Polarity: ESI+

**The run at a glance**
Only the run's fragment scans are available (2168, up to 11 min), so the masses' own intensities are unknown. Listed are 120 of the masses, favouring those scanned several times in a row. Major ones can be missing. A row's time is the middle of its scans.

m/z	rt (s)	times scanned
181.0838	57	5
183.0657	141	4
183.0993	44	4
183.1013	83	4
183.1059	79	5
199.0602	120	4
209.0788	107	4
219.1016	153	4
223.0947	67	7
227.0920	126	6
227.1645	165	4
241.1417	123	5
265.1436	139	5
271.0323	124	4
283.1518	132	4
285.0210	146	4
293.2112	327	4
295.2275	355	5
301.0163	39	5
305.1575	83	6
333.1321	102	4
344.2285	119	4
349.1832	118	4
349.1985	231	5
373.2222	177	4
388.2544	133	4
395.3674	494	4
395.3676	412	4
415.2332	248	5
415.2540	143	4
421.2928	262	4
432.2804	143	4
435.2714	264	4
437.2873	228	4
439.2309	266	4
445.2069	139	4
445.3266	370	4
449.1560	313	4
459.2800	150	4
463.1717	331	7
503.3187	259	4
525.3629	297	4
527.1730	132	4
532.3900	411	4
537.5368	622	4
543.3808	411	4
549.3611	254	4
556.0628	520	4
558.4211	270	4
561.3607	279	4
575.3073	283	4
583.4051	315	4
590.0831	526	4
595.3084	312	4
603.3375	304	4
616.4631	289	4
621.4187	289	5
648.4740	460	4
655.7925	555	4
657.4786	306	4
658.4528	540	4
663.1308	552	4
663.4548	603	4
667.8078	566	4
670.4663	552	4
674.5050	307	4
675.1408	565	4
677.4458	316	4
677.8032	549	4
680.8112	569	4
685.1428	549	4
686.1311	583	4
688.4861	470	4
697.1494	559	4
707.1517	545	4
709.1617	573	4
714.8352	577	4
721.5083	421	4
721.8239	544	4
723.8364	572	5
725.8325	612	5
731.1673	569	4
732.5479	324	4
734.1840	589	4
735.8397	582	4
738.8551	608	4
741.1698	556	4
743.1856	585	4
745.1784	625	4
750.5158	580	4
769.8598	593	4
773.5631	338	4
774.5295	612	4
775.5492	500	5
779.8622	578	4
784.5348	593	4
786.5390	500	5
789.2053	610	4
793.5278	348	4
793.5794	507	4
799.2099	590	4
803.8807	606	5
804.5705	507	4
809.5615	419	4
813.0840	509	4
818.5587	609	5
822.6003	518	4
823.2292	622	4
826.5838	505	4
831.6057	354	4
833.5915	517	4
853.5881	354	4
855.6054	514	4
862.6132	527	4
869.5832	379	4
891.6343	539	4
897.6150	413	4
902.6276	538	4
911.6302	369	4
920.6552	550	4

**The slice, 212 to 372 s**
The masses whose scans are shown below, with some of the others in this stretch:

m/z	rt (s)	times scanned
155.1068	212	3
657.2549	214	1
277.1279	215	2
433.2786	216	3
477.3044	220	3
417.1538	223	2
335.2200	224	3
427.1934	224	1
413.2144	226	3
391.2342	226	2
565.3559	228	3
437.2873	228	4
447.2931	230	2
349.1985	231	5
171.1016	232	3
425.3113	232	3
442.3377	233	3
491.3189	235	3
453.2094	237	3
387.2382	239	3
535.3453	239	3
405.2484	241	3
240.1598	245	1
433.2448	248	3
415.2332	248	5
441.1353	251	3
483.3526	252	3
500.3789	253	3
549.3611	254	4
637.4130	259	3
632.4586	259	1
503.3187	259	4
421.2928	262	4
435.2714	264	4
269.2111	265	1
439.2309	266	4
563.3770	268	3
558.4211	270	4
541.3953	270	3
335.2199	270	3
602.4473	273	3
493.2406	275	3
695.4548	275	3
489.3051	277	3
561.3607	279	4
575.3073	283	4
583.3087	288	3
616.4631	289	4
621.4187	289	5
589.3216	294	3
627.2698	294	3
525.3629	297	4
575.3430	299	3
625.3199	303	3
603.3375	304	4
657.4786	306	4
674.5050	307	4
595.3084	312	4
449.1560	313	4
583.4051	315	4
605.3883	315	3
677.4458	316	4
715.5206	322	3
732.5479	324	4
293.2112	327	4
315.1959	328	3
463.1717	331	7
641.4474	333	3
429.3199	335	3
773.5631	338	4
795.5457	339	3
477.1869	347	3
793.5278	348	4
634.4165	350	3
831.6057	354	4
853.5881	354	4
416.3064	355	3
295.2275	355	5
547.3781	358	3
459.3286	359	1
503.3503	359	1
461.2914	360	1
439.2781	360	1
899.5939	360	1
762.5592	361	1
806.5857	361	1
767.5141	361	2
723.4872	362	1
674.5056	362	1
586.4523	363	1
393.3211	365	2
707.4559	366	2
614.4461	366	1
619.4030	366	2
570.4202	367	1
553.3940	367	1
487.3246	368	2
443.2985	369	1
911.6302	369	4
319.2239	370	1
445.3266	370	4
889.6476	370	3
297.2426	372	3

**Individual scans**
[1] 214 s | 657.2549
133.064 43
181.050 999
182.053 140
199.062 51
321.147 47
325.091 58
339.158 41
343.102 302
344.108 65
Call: Ion C34H41O13+, likely [M+H]+ of C34H40O13; structure open. Estimated probability 0.80.
Peak formulas, by exact mass:
- 133.064 = C9H9O+
- 181.050 = C9H9O4+
- 321.147 = C21H21O3+
- 325.091 = C15H17O8+
- 339.158 = C21H23O4+
- 343.102 = C15H19O9+
Candidates for C34H40O13 [M+H]+, with the chance of each:
- COc1cc(C(=O)OCC2OC(OC(CCc3ccc(O)cc3)CC(=O)CCc3ccc(O)cc3)C(O)C(O)C2O)cc(OC)c1O (in silico), p=12%
- not listed, p=88%

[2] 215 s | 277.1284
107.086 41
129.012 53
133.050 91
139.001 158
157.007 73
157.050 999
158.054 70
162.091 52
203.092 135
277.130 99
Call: Triethyl citrate, CCOC(=O)CC(O)(CC(=O)OCC)C(=O)OCC; C12H20O7, [M+H]+. No standard was run. Estimated probability 0.91. Likely class: Carboxylic acids and derivatives.
Peak formulas, by exact mass:
- 107.086 = C8H11+
- 133.050 = C5H9O4+
- 157.050 = C7H9O4+
- 203.092 = C9H15O5+
- 277.130 = C12H21O7+ (precursor)
Candidates for C12H20O7 [M+H]+, with the chance of each:
- Triethyl citrate, CCOC(=O)CC(O)(CC(=O)OCC)C(=O)OCC, p=91%
- not listed, p=9%

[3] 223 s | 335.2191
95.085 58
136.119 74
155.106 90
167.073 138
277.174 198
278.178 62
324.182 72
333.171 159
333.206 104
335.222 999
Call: Fragments with one fitting formula: 155.106 C9H15O2+, 95.085 C7H11+.

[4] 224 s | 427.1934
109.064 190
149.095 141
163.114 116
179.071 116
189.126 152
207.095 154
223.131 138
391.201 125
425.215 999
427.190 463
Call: Ion formula C19H32NaO9+; adduct and structure open. This ion alone may not settle the call. Some main peaks are unassigned, so the spectrum may be mixed.

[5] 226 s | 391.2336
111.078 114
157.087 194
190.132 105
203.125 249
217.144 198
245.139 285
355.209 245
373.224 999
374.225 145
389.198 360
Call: Best ion formula, uncertain: C19H35O8+. A better scan would help confirm this.

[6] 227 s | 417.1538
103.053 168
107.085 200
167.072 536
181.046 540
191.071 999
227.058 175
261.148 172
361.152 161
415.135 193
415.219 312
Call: Best ion formula, uncertain: C22H25O8+. A better scan would help confirm this. Some main peaks are unassigned, so the spectrum may be mixed.

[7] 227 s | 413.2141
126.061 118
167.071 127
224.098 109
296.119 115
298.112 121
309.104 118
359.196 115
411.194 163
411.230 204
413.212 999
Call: Ion formula C19H34NaO8+; adduct and structure open. This ion alone may not settle the call. Some main peaks are unassigned, so the spectrum may be mixed.

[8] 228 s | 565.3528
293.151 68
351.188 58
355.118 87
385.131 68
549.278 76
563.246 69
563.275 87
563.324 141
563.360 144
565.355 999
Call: No annotation.

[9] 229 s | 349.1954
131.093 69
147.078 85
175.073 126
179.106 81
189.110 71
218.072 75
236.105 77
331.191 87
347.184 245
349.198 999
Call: Unknown.

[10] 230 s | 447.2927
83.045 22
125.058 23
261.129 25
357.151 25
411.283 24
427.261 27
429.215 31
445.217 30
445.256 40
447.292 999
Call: Best ion formula, uncertain: C21H44NaO8+. This ion alone may not settle the call.

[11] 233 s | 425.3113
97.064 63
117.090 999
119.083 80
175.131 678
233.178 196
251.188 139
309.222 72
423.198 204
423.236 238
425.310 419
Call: [M+H]+ of C21H44O8, probably PPG (7), CC(O)COC(C)COC(C)COC(C)COC(C)COC(C)COC(C)CO.

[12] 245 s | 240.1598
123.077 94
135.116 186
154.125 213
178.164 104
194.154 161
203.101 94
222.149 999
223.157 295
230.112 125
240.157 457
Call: Ion formula C13H22NO3+; adduct and structure open. Estimated probability 0.97.
Peak formulas, by exact mass:
- 135.116 = C10H15+
- 194.154 = C12H20NO+
- 222.149 = C13H20NO2+
- 223.157 = C13H21NO2+•
- 240.157 = C13H22NO3+ (precursor)

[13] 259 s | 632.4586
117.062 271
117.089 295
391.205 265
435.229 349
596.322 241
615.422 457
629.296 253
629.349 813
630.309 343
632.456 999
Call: Not annotated.

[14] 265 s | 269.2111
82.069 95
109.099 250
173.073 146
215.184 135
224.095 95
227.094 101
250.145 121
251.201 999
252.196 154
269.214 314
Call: Ion formula C16H29O3+; adduct and structure open. Estimated probability 0.96.
Peak formulas, by exact mass:
- 251.201 = C16H27O2+
- 269.214 = C16H29O3+ (precursor)

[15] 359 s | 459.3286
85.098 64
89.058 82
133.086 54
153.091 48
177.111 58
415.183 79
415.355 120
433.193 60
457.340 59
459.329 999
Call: Best ion formula, uncertain: C23H48NaO7+. This ion alone may not settle the call.

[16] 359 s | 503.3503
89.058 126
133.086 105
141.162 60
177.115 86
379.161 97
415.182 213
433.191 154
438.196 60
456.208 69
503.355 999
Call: Fragments with one fitting formula: 133.086 C6H13O3+.

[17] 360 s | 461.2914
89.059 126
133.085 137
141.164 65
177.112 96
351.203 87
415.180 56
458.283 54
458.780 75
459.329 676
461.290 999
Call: Fragments with one fitting formula: 141.164 C10H21+.

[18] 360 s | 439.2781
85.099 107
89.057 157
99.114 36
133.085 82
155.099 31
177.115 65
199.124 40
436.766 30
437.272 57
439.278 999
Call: No confident match or formula.

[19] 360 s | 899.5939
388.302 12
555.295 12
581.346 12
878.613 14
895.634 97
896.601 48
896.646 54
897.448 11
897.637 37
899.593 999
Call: Best ion formula, uncertain: C43H88NaO17+. This ion alone may not settle the call.

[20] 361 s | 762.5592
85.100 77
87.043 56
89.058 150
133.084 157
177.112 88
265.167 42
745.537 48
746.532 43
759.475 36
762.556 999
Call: Best ion formula, uncertain: C37H80NO14+. A better scan would help confirm this.

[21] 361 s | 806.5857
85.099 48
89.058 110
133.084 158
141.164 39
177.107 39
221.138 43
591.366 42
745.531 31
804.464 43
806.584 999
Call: Fragments with one fitting formula: 141.164 C10H21+.

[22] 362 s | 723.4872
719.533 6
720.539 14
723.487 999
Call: Best ion formula, uncertain: C35H72NaO13+. This ion alone may not settle the call.

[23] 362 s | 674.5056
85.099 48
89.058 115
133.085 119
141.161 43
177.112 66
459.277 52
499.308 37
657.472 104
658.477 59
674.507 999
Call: Best ion formula, uncertain: C33H72NO12+.

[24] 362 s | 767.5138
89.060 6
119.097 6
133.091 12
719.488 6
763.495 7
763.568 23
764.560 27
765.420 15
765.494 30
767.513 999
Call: Best ion formula, uncertain: C37H76NaO14+. This ion alone may not settle the call.

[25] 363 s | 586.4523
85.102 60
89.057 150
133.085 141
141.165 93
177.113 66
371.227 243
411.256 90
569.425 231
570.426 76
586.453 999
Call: Ion C29H64NO10+, likely [M+NH4]+ of C29H60O10; structure open. Estimated probability 0.96. Likely class: Organooxygen compounds.
Peak formulas, by exact mass:
- 85.102 = C6H13+
- 133.085 = C6H13O3+
- 177.113 = C8H17O4+
- 371.227 = C16H35O9+
- 569.425 = C29H61O10+
- 586.453 = C29H64NO10+ (precursor)
Candidates for C29H60O10 [M+NH4]+, with the chance of each:
- CCCCCCCCCCOCC(C)OCCOCCOCCOCCOCCOCCOCCOCCO (in silico), p=12%
- not listed, p=88%

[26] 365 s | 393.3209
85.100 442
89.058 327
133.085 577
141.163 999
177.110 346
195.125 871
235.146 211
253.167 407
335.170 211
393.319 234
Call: Ion formula C21H45O6+; adduct and structure open. A better scan would help confirm this. Some main peaks are unassigned, so the spectrum may be mixed.

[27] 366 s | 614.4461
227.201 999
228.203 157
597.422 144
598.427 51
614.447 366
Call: [M+NH4]+ of C30H60O11; a weak lead is CCCCCCCCCCCC(=O)OCCOCCOCCOCCOCCOCCOCCOCCOCCO or something close to it. Estimated probability 0.70. Likely class: Fatty Acyls.
Peak formulas, by exact mass:
- 227.201 = C14H27O2+
- 597.422 = C30H61O11+
- 614.447 = C30H64NO11+ (precursor)

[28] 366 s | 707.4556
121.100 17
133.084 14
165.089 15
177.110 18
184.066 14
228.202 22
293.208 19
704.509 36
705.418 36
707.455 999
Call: Best ion formula, uncertain: C34H68NaO13+. A better scan would help confirm this.

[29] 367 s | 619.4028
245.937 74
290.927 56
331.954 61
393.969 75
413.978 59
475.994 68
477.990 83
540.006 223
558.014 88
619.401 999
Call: Comes out with scan 27, and together they fit one molecule, C30H60O11, as [M+NH4]+ there and [M+Na]+ here. So this ion is probably C30H60NaO11+.

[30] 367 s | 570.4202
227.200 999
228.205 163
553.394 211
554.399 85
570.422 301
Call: [M+NH4]+ of C28H56O10; probably CCCCCCCCCCCC(=O)OCCOCCOCCOCCOCCOCCOCCOCCO or a near isomer. Estimated probability 0.71. Likely class: Fatty Acyls. A better scan would help confirm this.
Peak formulas, by exact mass:
- 227.200 = C14H27O2+
- 553.394 = C28H57O10+
- 570.422 = C28H60NO10+ (precursor)

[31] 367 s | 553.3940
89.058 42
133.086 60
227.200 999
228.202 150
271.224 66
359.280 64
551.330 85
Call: Elutes with scan 30, and the two masses fit one molecule, C28H56O10, as [M+NH4]+ there and [M+H]+ here. That would make the ion C28H57O10+.
Peak formulas, by exact mass:
- 133.086 = C6H13O3+
- 227.200 = C14H27O2+
- 359.280 = C20H39O5+

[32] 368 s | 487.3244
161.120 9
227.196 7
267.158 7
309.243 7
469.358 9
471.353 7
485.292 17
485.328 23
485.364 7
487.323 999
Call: Best ion formula, uncertain: C24H48NaO8+. This ion alone may not settle the call.

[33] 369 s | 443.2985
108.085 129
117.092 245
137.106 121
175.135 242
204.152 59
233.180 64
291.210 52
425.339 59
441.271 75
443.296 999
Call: Fragments with one fitting formula: 117.092 C6H13O2+.

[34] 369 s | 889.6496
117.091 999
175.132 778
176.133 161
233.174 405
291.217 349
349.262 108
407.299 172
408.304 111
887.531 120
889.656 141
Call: Tentatively CC(O)COC(C)COC(C)COC(C)COC(C)COC(C)COC(C)COC(C)COC(C)COC(C)COC(C)COC(C)COC(C)COC(C)COC(C)CO (C45H92O16, [M+H]+). Estimated probability 0.67. Likely class: Organooxygen compounds.
Peak formulas, by exact mass:
- 117.091 = C6H13O2+
- 175.132 = C9H19O3+
- 233.174 = C12H25O4+
- 291.217 = C15H31O5+
- 407.299 = C21H43O7+
Candidates for C45H92O16 [M+H]+, with the chance of each:
- CC(O)COC(C)COC(C)COC(C)COC(C)COC(C)COC(C)COC(C)COC(C)COC(C)COC(C)COC(C)COC(C)COC(C)COC(C)CO, p=67%
- not listed, p=33%

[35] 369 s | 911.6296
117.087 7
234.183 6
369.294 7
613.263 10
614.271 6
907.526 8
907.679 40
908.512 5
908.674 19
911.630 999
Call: Appears at about the same time as scan 34, and the two masses fit one molecule, C45H92O16, as [M+H]+ there and [M+Na]+ here. The ion is then C45H92NaO16+.

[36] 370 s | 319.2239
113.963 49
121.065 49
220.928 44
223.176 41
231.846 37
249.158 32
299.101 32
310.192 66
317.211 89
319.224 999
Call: Ion formula C18H32NaO3+; adduct and structure open. This ion alone may not settle the call.

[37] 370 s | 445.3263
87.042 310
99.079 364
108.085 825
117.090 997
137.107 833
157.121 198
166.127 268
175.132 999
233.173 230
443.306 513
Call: Fragments with one fitting formula: 137.107 C8H13N2+.

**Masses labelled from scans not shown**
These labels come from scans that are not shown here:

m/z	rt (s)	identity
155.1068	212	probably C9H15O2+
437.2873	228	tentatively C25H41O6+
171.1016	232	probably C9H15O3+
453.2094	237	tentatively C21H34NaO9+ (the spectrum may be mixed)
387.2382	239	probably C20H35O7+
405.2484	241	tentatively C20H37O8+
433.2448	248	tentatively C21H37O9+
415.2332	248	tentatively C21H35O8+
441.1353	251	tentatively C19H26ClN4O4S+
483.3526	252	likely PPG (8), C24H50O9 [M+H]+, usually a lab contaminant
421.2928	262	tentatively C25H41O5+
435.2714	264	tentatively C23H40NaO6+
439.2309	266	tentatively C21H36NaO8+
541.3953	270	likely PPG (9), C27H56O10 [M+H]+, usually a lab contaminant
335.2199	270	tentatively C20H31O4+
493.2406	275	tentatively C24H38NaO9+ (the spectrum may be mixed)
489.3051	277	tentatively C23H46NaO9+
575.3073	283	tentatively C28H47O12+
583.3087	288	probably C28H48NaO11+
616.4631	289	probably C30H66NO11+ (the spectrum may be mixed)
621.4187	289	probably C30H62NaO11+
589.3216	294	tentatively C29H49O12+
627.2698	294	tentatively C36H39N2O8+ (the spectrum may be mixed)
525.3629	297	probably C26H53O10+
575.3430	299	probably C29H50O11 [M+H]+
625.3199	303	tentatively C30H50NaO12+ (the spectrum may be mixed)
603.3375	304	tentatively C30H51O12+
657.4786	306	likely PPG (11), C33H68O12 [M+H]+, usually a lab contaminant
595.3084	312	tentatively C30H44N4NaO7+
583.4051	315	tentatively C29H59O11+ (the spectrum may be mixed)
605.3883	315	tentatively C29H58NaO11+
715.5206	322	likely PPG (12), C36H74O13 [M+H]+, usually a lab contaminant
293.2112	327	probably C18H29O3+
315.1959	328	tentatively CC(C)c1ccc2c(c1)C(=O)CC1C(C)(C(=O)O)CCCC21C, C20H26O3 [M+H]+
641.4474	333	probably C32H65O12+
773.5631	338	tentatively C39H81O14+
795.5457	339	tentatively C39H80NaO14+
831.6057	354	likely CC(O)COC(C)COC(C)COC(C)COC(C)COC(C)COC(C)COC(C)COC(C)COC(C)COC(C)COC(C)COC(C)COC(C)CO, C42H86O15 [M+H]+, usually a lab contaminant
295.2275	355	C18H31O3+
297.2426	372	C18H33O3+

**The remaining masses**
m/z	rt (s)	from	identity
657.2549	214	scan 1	probably C34H40O13 [M+H]+
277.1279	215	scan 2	Triethyl citrate, C12H20O7 [M+H]+, usually a lab contaminant
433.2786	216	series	probably an ethoxylated polymer, in a series with steps of C2H4O
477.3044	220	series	probably an ethoxylated polymer, in a series with steps of C2H4O
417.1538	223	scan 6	tentatively C22H25O8+ (the spectrum may be mixed)
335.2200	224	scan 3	unlabelled
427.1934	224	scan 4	probably C19H32NaO9+ (the spectrum may be mixed)
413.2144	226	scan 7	probably C19H34NaO8+ (the spectrum may be mixed)
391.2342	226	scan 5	tentatively C19H35O8+
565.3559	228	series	probably an ethoxylated polymer, in a series with steps of C2H4O
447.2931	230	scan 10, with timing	probably [M+Na]+ of the molecule that gives 425.3113 (likely PPG (7)), usually a lab contaminant
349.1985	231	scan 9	unlabelled
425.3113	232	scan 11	likely PPG (7), C21H44O8 [M+H]+, usually a lab contaminant
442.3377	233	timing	probably [M+NH4]+ of the molecule that gives 425.3113 (likely PPG (7)), usually a lab contaminant
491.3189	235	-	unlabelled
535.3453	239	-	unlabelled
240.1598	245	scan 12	C13H22NO3+
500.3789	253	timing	probably [M+NH4]+ of the molecule that gives 483.3526 (likely PPG (8)), usually a lab contaminant
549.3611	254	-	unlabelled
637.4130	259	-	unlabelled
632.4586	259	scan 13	unlabelled
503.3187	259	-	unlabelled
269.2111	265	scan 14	C16H29O3+
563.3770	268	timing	probably [M+Na]+ of the molecule that gives 541.3953 (likely PPG (9)), usually a lab contaminant
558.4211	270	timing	probably [M+NH4]+ of the molecule that gives 541.3953 (likely PPG (9)), usually a lab contaminant
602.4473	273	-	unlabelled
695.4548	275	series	probably an ethoxylated polymer, in a series with steps of C2H4O
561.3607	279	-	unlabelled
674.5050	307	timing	probably [M+NH4]+ of the molecule that gives 657.4786 (likely PPG (11)), usually a lab contaminant
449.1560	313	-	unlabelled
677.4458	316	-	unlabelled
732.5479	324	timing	probably [M+NH4]+ of the molecule that gives 715.5206 (likely PPG (12)), usually a lab contaminant
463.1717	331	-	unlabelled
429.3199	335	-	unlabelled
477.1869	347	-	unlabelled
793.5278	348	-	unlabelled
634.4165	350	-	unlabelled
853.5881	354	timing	probably [M+Na]+ of the molecule that gives 831.6057 (C42H86O15), usually a lab contaminant
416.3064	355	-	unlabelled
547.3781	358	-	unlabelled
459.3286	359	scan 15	tentatively C23H48NaO7+
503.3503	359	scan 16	unlabelled
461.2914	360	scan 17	unlabelled
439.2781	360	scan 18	unlabelled
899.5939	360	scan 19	tentatively C43H88NaO17+, in a PEG-type series, so probably a contaminant
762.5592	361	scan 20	tentatively C37H80NO14+
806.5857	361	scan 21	unlabelled
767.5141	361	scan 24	tentatively C37H76NaO14+, in a PEG-type series, so probably a contaminant
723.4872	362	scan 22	tentatively C35H72NaO13+, in a PEG-type series, so probably a contaminant
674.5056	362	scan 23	tentatively C33H72NO12+
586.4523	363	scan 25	probably C29H60O10 [M+NH4]+
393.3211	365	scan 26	probably C21H45O6+ (the spectrum may be mixed)
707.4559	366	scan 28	tentatively C34H68NaO13+
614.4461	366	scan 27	tentatively CCCCCCCCCCCC(=O)OCCOCCOCCOCCOCCOCCOCCOCCOCCO or an isomer, C30H60O11 [M+NH4]+, usually a lab contaminant
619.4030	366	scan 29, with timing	probably [M+Na]+ of the molecule that gives 614.4461 (tentatively CCCCCCCCCCCC(=O)OCCOCCOCCOCCOCCOCCOCCOCCOCCO or an isomer), usually a lab contaminant
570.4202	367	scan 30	likely CCCCCCCCCCCC(=O)OCCOCCOCCOCCOCCOCCOCCOCCO or an isomer, C28H56O10 [M+NH4]+, usually a lab contaminant
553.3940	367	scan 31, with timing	probably [M+H]+ of the molecule that gives 570.4202 (likely CCCCCCCCCCCC(=O)OCCOCCOCCOCCOCCOCCOCCOCCO or an isomer), usually a lab contaminant
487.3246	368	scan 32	tentatively C24H48NaO8+
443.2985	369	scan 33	unlabelled
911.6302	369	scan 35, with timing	probably [M+Na]+ of the molecule that gives 889.6476 (C45H92O16), usually a lab contaminant
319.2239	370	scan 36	probably C18H32NaO3+
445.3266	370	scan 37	unlabelled
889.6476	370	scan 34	tentatively CC(O)COC(C)COC(C)COC(C)COC(C)COC(C)COC(C)COC(C)COC(C)COC(C)COC(C)COC(C)COC(C)COC(C)COC(C)CO, C45H92O16 [M+H]+, usually a lab contaminant

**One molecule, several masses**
- At 232 s, 3 masses probably come from one molecule, likely PPG (7) (C21H44O8), usually a lab contaminant: 425.3113 [M+H]+, 447.2931 [M+Na]+ and 442.3377 [M+NH4]+.
- At 252 s, 2 masses probably come from one molecule, likely PPG (8) (C24H50O9), usually a lab contaminant: 483.3526 [M+H]+ and 500.3789 [M+NH4]+.
- At 270 s, 3 masses probably come from one molecule, likely PPG (9) (C27H56O10), usually a lab contaminant: 541.3953 [M+H]+, 563.3770 [M+Na]+ and 558.4211 [M+NH4]+.
- At 306 s, 2 masses probably come from one molecule, likely PPG (11) (C33H68O12), usually a lab contaminant: 657.4786 [M+H]+ and 674.5050 [M+NH4]+.
- At 322 s, 2 masses probably come from one molecule, likely PPG (12) (C36H74O13), usually a lab contaminant: 715.5206 [M+H]+ and 732.5479 [M+NH4]+.
- At 354 s, 2 masses probably come from one molecule, likely CC(O)COC(C)COC(C)COC(C)COC(C)COC(C)COC(C)COC(C)COC(C)COC(C)COC(C)COC(C)COC(C)COC(C)CO (C42H86O15), usually a lab contaminant: 831.6057 [M+H]+ and 853.5881 [M+Na]+.
- At 366 s, 2 masses probably come from one molecule, tentatively CCCCCCCCCCCC(=O)OCCOCCOCCOCCOCCOCCOCCOCCOCCO or an isomer (C30H60O11), usually a lab contaminant: 614.4461 [M+NH4]+ and 619.4030 [M+Na]+.
- At 367 s, 2 masses probably come from one molecule, likely CCCCCCCCCCCC(=O)OCCOCCOCCOCCOCCOCCOCCOCCO or an isomer (C28H56O10), usually a lab contaminant: 570.4202 [M+NH4]+ and 553.3940 [M+H]+.
- At 370 s, 2 masses probably come from one molecule, tentatively CC(O)COC(C)COC(C)COC(C)COC(C)COC(C)COC(C)COC(C)COC(C)COC(C)COC(C)COC(C)COC(C)COC(C)COC(C)CO (C45H92O16), usually a lab contaminant: 889.6476 [M+H]+ and 911.6302 [M+Na]+.